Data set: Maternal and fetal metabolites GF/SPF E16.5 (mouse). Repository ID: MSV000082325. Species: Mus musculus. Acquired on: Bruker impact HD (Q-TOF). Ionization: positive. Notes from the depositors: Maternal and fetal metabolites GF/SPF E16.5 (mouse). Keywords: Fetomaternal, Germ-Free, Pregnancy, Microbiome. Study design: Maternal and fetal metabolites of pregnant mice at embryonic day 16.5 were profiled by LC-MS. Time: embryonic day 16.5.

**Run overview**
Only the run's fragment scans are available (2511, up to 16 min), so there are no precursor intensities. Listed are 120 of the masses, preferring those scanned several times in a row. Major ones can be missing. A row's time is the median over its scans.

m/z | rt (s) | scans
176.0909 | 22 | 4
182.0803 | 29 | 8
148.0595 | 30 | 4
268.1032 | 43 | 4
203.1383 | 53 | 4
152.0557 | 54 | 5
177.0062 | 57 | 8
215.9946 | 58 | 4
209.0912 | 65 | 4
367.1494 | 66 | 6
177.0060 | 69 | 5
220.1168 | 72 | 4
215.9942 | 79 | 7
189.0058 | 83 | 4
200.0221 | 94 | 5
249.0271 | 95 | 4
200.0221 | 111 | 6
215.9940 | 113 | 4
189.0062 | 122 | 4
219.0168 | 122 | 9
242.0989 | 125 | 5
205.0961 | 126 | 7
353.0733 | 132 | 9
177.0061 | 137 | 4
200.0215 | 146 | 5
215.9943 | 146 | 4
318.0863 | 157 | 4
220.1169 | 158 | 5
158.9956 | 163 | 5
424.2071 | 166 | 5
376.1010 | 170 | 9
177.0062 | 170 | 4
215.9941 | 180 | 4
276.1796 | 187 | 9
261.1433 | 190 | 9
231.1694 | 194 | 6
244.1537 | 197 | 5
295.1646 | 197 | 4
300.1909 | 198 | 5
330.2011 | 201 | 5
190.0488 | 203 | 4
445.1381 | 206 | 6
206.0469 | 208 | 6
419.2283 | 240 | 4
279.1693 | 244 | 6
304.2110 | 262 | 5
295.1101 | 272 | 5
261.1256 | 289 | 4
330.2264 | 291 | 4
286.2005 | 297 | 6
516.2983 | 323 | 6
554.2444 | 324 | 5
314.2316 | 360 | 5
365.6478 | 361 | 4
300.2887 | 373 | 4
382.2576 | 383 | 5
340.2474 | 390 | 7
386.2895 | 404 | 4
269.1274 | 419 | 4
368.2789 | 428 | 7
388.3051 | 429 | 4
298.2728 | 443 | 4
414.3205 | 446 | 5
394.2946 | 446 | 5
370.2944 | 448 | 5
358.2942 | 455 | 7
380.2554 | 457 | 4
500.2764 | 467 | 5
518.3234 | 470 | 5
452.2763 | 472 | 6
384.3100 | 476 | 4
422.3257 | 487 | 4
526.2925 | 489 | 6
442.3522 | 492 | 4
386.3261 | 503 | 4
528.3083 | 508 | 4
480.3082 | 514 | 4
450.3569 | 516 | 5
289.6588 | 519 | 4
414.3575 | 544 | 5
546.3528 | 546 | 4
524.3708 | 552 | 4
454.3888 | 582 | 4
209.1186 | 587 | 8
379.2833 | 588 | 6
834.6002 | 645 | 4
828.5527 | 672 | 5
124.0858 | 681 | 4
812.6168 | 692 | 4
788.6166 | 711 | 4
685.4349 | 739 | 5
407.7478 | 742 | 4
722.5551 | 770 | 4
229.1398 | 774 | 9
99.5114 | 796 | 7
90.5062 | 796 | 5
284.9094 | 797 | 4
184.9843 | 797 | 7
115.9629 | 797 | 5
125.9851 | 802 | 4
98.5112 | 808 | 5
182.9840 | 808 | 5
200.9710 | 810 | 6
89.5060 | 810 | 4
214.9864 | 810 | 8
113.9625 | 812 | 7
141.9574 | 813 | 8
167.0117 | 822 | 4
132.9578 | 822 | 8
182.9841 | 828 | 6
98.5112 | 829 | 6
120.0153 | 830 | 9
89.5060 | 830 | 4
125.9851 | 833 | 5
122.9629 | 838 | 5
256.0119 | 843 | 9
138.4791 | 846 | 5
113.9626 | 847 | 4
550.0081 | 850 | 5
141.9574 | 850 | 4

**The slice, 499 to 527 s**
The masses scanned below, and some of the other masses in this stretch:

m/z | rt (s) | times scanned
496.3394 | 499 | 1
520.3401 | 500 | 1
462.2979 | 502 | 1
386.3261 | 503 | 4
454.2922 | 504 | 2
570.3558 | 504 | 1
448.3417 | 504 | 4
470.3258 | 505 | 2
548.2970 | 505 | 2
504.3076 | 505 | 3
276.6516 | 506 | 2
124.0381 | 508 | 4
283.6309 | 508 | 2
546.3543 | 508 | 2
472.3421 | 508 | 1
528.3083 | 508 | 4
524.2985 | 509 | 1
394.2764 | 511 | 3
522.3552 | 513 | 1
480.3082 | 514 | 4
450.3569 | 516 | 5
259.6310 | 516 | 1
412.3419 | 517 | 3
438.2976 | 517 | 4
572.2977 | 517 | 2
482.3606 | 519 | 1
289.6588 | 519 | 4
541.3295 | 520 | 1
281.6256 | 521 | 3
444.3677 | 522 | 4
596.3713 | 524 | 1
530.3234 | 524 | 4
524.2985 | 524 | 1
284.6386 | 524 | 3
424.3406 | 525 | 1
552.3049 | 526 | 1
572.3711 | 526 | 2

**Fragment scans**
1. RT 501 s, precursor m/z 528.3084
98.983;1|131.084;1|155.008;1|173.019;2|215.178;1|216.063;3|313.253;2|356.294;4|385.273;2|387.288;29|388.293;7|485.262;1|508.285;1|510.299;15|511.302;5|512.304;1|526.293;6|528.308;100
LPE 22:5, C27H46NO7P, [M+H]+; lysophosphatidylethanolamine by its class-specific fragments. Double-bond position and branching are not determined.
Assigned peaks:
- m/z 131.084 C10H11+
- m/z 173.019 C3H10O6P+
- m/z 313.253 C22H33O+
- m/z 356.294 C24H38NO+
- m/z 385.273 C25H37O3+
- m/z 387.288 C25H39O3+
- m/z 485.262 C25H42O7P+
- m/z 510.299 C27H45NO6P+
- m/z 528.308 C27H47NO7P+ (precursor)

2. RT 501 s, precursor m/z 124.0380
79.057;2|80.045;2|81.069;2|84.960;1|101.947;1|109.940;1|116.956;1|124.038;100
Tentative composition C6H6NO2+. A better scan would help confirm this.

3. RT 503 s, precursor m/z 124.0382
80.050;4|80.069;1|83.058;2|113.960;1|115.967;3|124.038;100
Tentative composition C6H6NO2+.

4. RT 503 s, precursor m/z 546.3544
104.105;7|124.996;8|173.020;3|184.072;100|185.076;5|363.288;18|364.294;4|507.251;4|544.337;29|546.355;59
LPC 20:3, C28H52NO7P, [M+H]+; lysophosphatidylcholine by its class-specific fragments.
Assigned peaks:
- m/z 104.105 C5H14NO+
- m/z 184.072 C5H15NO4P+
- m/z 363.288 C23H39O3+
- m/z 546.355 C28H53NO7P+ (precursor)

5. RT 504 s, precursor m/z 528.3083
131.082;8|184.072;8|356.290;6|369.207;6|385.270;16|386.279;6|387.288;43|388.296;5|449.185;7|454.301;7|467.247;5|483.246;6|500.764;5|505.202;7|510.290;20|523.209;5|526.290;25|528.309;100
Tentative composition C27H47NO7P+. Estimated probability 0.80.
Assigned peaks:
- m/z 184.072 C5H15NO4P+
- m/z 386.279 C21H41NO3P+
- m/z 387.288 C25H39O3+
- m/z 388.296 C21H43NO3P+
- m/z 483.246 C25H40O7P+
- m/z 510.290 C27H45NO6P+
- m/z 528.309 C27H47NO7P+ (precursor)

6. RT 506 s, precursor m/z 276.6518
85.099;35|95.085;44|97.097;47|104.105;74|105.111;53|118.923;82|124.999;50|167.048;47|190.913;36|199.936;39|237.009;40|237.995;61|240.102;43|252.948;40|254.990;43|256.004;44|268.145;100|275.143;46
Formula: undetermined. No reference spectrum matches.

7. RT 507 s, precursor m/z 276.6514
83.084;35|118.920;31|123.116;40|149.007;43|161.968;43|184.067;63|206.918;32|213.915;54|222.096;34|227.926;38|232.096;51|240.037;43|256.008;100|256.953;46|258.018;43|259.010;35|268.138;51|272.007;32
Formula: undetermined. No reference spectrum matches.

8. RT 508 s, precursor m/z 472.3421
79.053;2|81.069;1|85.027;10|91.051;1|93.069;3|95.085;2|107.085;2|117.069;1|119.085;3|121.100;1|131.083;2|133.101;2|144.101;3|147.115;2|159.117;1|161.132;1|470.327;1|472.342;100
Ion formula C29H46NO4+; adduct and structure open. Estimated probability 1.00.
Assigned peaks:
- m/z 79.053 C6H7+
- m/z 81.069 C6H9+
- m/z 85.027 C4H5O2+
- m/z 93.069 C7H9+
- m/z 95.085 C7H11+
- m/z 107.085 C8H11+
- m/z 117.069 C9H9+
- m/z 119.085 C9H11+
- m/z 121.100 C9H13+
- m/z 131.083 C10H11+
- m/z 133.101 C10H13+
- m/z 144.101 C7H14NO2+
- m/z 147.115 C11H15+
- m/z 159.117 C12H15+
- m/z 161.132 C12H17+
- m/z 472.342 C29H46NO4+ (precursor)

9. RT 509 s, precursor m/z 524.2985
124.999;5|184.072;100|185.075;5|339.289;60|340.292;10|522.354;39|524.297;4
C24H47NO9P+; most likely C24H46NO9P as [M+H]+. No structure assigned. Estimated probability 0.97.
Assigned peaks:
- m/z 124.999 C2H6O4P+
- m/z 184.072 C5H15NO4P+
- m/z 339.289 C21H39O3+
- m/z 524.297 C24H47NO9P+ (precursor)

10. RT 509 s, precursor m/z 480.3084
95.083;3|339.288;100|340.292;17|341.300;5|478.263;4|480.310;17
LPE 18:1, C23H46NO7P, [M+H]+; lysophosphatidylethanolamine by its class-specific fragments. The chain is known only by its carbons and double bonds.
Assigned peaks:
- m/z 339.288 C21H39O3+
- m/z 341.300 C21H41O3+
- m/z 480.310 C23H47NO7P+ (precursor)

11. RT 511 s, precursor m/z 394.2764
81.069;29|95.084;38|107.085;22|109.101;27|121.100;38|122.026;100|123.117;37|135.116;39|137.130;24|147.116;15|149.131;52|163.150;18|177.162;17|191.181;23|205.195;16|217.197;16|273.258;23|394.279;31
Tentatively S-geranylgeranyl-cysteine, CC(C)=CCCC(C)=CCCC(C)=CCCC(C)=CCSCC(N)C(=O)O (C23H39NO2S, [M+H]+). Estimated probability 0.56.
Candidates for C23H39NO2S [M+H]+, with the chance of each:
- S-geranylgeranyl-cysteine, CC(C)=CCCC(C)=CCCC(C)=CCCC(C)=CCSCC(N)C(=O)O: 0.56
- CC(C)=CCCC(C)=CCC(C=C(C)CCC=C(C)C)SCC(N)C(=O)O: 0.06
- CC(C)=CCCC(C)=CCCC(C)=CCCC(C)=CCNC(CS)C(=O)O: 0.05
- CC(C)=CCCC(C)=CCCC(C)=CCCC(C)=CCOC(=O)C(N)CS: 0.03
- something else: 0.30
Assigned peaks:
- m/z 81.069 C6H9+
- m/z 95.084 C7H11+
- m/z 107.085 C8H11+
- m/z 109.101 C8H13+
- m/z 121.100 C9H13+
- m/z 122.026 C3H8NO2S+
- m/z 123.117 C9H15+
- m/z 135.116 C10H15+
- m/z 137.130 C10H17+
- m/z 147.116 C11H15+
- m/z 149.131 C11H17+
- m/z 177.162 C13H21+
- m/z 205.195 C15H25+
- m/z 217.197 C13H29S+
- m/z 394.279 C23H40NO2S+ (precursor)

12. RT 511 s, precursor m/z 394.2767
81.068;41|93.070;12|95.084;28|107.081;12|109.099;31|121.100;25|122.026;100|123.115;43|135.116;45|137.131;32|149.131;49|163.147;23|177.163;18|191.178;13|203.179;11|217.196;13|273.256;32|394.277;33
Tentatively S-geranylgeranyl-cysteine, CC(C)=CCCC(C)=CCCC(C)=CCCC(C)=CCSCC(N)C(=O)O (C23H39NO2S, [M+H]+). Estimated probability 0.56. Likely class: Prenol lipids.
Candidates for C23H39NO2S [M+H]+, with the chance of each:
- S-geranylgeranyl-cysteine, CC(C)=CCCC(C)=CCCC(C)=CCCC(C)=CCSCC(N)C(=O)O: 0.56
- CC(C)=CCCC(C)=CCC(C=C(C)CCC=C(C)C)SCC(N)C(=O)O: 0.06
- CC(C)=CCCC(C)=CCCC(C)=CCCC(C)=CCNC(CS)C(=O)O: 0.05
- CC(C)=CCCC(C)=CCCC(C)=CCCC(C)=CCOC(=O)C(N)CS: 0.03
- something else: 0.30
Assigned peaks:
- m/z 81.068 C6H9+
- m/z 93.070 C7H9+
- m/z 95.084 C7H11+
- m/z 109.099 C8H13+
- m/z 121.100 C9H13+
- m/z 122.026 C3H8NO2S+
- m/z 123.115 C9H15+
- m/z 135.116 C10H15+
- m/z 137.131 C10H17+
- m/z 149.131 C11H17+
- m/z 163.147 C12H19+
- m/z 177.163 C13H21+
- m/z 191.178 C14H23+
- m/z 203.179 C15H23+
- m/z 217.196 C13H29S+
- m/z 273.256 C20H33+
- m/z 394.277 C23H40NO2S+ (precursor)

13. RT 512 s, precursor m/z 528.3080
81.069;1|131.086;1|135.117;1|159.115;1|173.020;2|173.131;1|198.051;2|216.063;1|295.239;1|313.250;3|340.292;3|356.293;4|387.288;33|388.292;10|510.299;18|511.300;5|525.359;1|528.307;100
LPE 22:5, C27H46NO7P, [M+H]+; lysophosphatidylethanolamine by its class-specific fragments.
Assigned peaks:
- m/z 81.069 C6H9+
- m/z 159.115 C12H15+
- m/z 173.020 C3H10O6P+
- m/z 173.131 C13H17+
- m/z 198.051 C5H13NO5P+
- m/z 313.250 C22H33O+
- m/z 356.293 C24H38NO+
- m/z 387.288 C25H39O3+
- m/z 510.299 C27H45NO6P+
- m/z 528.307 C27H47NO7P+ (precursor)

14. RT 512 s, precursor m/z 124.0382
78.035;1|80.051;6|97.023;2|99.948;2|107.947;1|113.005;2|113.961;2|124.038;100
Ion formula C6H6NO2+; adduct and structure open. A better scan would help confirm this.

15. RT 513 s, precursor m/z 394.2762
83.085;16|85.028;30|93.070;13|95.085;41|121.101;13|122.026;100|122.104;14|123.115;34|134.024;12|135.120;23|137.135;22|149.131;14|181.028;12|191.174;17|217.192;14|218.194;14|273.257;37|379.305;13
Tentative composition C23H40NO2S+. Estimated probability 0.63.
Candidates for C23H39NO2S [M+H]+, with the chance of each:
- S-geranylgeranyl-cysteine, CC(C)=CCCC(C)=CCCC(C)=CCCC(C)=CCSCC(N)C(=O)O: 0.43
- CC(C)=CCCC(C)=CCCC(C)=CCCC(C)=CCNC(CS)C(=O)O: 0.04
- something else: 0.53
Assigned peaks:
- m/z 83.085 C6H11+
- m/z 85.028 C4H5O2+
- m/z 93.070 C7H9+
- m/z 95.085 C7H11+
- m/z 121.101 C9H13+
- m/z 122.026 C3H8NO2S+
- m/z 123.115 C9H15+
- m/z 134.024 C7H4NO2+
- m/z 149.131 C11H17+
- m/z 217.192 C16H25+
- m/z 218.194 C12H28NS+

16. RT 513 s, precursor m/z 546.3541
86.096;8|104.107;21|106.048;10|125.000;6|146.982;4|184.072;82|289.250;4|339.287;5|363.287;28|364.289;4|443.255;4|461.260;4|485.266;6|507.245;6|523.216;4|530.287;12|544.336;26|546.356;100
C28H53NO7P+; most likely C28H52NO7P as [M+H]+. No structure assigned. Estimated probability 0.91.
Assigned peaks:
- m/z 86.096 C5H12N+
- m/z 104.107 C5H14NO+
- m/z 106.048 C3H8NO3+
- m/z 125.000 C2H6O4P+
- m/z 184.072 C5H15NO4P+
- m/z 289.250 C20H33O+
- m/z 339.287 C21H39O3+
- m/z 363.287 C23H39O3+
- m/z 443.255 C23H40O6P+
- m/z 461.260 C23H42O7P+
- m/z 546.356 C28H53NO7P+ (precursor)

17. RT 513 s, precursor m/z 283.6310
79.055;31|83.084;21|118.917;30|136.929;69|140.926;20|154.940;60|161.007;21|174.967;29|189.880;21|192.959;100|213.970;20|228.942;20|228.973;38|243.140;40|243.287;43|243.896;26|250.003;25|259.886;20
Fragments with one fitting formula: 83.084 C6H11+, 79.055 C6H7+. Formula: undetermined. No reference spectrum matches.

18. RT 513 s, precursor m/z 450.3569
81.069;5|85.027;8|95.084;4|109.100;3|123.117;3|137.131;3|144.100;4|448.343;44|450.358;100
Tentative composition C27H48NO4+.

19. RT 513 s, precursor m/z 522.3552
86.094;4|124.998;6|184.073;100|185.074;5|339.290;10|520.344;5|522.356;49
Ion formula C26H53NO7P+; adduct and structure open. Estimated probability 1.00. Likely class: Glycerophospholipids.
Assigned peaks:
- m/z 124.998 C2H6O4P+
- m/z 184.073 C5H15NO4P+
- m/z 522.356 C26H53NO7P+ (precursor)

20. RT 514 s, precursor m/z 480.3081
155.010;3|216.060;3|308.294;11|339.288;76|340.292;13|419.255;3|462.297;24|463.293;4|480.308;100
Level 3: LPE 18:1 | C23H46NO7P | [M+H]+.
Assigned peaks:
- m/z 308.294 C20H38NO+
- m/z 339.288 C21H39O3+
- m/z 419.255 C21H40O6P+
- m/z 462.297 C23H45NO6P+
- m/z 480.308 C23H47NO7P+ (precursor)

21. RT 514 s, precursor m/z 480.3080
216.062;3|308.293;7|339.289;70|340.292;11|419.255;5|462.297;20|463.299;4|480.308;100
LPE 18:1, C23H46NO7P, [M+H]+; lysophosphatidylethanolamine by its class-specific fragments.
Assigned peaks:
- m/z 216.062 C5H15NO6P+
- m/z 308.293 C20H38NO+
- m/z 339.289 C21H39O3+
- m/z 419.255 C21H40O6P+
- m/z 462.297 C23H45NO6P+
- m/z 480.308 C23H47NO7P+ (precursor)

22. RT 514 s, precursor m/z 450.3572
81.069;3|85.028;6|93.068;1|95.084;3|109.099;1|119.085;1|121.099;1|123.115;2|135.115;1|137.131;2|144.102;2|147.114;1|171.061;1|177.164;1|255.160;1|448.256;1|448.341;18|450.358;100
Tentative composition C27H48NO4+.

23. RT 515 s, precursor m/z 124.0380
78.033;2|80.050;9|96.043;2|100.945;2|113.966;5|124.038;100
C6H6NO2+; most likely C6H5NO2 as [M+H]+. No structure assigned. Estimated probability 0.92.
Candidates for C6H5NO2 [M+H]+, with the chance of each:
- nicotinic acid, O=C(O)c1cccnc1: 0.48
- Isonicotinic acid, O=C(O)c1ccncc1: 0.12
- something else: 0.40
Assigned peaks:
- m/z 78.033 C5H4N+
- m/z 80.050 C5H6N+
- m/z 96.043 C5H6NO+
- m/z 124.038 C6H6NO2+ (precursor)

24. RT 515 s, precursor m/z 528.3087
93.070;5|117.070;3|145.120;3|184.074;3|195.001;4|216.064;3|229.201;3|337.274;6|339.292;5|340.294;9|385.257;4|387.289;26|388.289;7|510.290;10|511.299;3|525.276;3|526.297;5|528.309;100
Tentative composition C27H47NO7P+. Estimated probability 0.61.
Assigned peaks:
- m/z 93.070 C7H9+
- m/z 117.070 C9H9+
- m/z 216.064 C12H10NO3+
- m/z 387.289 C25H39O3+
- m/z 510.290 C27H45NO6P+
- m/z 528.309 C27H47NO7P+ (precursor)

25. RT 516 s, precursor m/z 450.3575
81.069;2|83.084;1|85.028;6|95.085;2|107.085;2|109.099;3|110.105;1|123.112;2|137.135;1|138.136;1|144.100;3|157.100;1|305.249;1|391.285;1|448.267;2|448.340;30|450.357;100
Tentative composition C27H48NO4+.

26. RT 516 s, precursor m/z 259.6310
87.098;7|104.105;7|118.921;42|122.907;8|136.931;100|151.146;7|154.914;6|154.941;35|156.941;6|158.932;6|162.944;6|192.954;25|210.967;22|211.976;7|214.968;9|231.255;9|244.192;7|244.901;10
Formula: undetermined. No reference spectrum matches.

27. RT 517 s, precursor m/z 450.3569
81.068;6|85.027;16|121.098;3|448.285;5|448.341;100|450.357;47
Tentative composition C27H48NO4+.

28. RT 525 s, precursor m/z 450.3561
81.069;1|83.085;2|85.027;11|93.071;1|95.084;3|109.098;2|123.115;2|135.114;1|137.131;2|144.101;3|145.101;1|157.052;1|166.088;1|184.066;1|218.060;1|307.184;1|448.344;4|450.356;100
Ion formula C27H48NO4+; adduct and structure open. Estimated probability 0.93.
Assigned peaks:
- m/z 81.069 C6H9+
- m/z 83.085 C6H11+
- m/z 85.027 C4H5O2+
- m/z 93.071 C7H9+
- m/z 95.084 C7H11+
- m/z 123.115 C9H15+
- m/z 137.131 C10H17+
- m/z 144.101 C7H14NO2+
- m/z 145.101 C11H13+
- m/z 450.356 C27H48NO4+ (precursor)

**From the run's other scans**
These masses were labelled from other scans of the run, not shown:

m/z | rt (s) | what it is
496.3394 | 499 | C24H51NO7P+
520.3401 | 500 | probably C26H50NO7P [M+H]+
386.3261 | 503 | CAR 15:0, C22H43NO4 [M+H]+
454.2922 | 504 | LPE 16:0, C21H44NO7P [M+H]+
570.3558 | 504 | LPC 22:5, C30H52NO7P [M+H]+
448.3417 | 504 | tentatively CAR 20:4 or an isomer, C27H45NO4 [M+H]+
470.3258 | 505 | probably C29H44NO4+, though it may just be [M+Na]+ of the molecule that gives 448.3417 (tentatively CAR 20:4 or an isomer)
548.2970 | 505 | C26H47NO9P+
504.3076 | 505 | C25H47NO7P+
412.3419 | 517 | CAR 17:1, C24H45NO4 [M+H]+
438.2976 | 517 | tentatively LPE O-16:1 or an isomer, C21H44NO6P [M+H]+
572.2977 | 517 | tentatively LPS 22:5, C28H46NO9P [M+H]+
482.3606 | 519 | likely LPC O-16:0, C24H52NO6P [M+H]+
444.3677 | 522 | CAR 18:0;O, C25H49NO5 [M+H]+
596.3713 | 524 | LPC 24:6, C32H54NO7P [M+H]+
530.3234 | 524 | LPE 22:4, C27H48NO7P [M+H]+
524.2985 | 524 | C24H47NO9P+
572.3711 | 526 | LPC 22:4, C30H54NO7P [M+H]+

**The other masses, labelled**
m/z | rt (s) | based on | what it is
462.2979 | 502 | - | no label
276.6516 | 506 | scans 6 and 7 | no label
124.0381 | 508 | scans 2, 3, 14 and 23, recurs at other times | probably C6H5NO2 [M+H]+ (perhaps background, or a peak's tail)
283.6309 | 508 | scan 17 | no label
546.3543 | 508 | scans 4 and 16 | LPC 20:3, C28H52NO7P [M+H]+
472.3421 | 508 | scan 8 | C29H46NO4+
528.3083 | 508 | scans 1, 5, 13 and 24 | LPE 22:5, C27H46NO7P [M+H]+
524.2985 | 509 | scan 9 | probably C24H46NO9P [M+H]+
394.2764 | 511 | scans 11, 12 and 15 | tentatively S-geranylgeranyl-cysteine, C23H39NO2S [M+H]+
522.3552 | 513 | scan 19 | C26H53NO7P+
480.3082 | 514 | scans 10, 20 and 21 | LPE 18:1, C23H46NO7P [M+H]+
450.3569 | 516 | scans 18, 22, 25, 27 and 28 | tentatively C27H48NO4+
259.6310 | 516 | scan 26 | no label
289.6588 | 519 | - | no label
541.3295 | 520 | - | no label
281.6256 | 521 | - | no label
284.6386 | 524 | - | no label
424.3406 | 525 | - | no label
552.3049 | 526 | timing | probably [M+Na]+ of the molecule that gives 530.3234 (LPE 22:4)

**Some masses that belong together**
- At 524 s, 2 masses probably come from one molecule, LPE 22:4 (C27H48NO7P): 530.3234 [M+H]+ and 552.3049 [M+Na]+.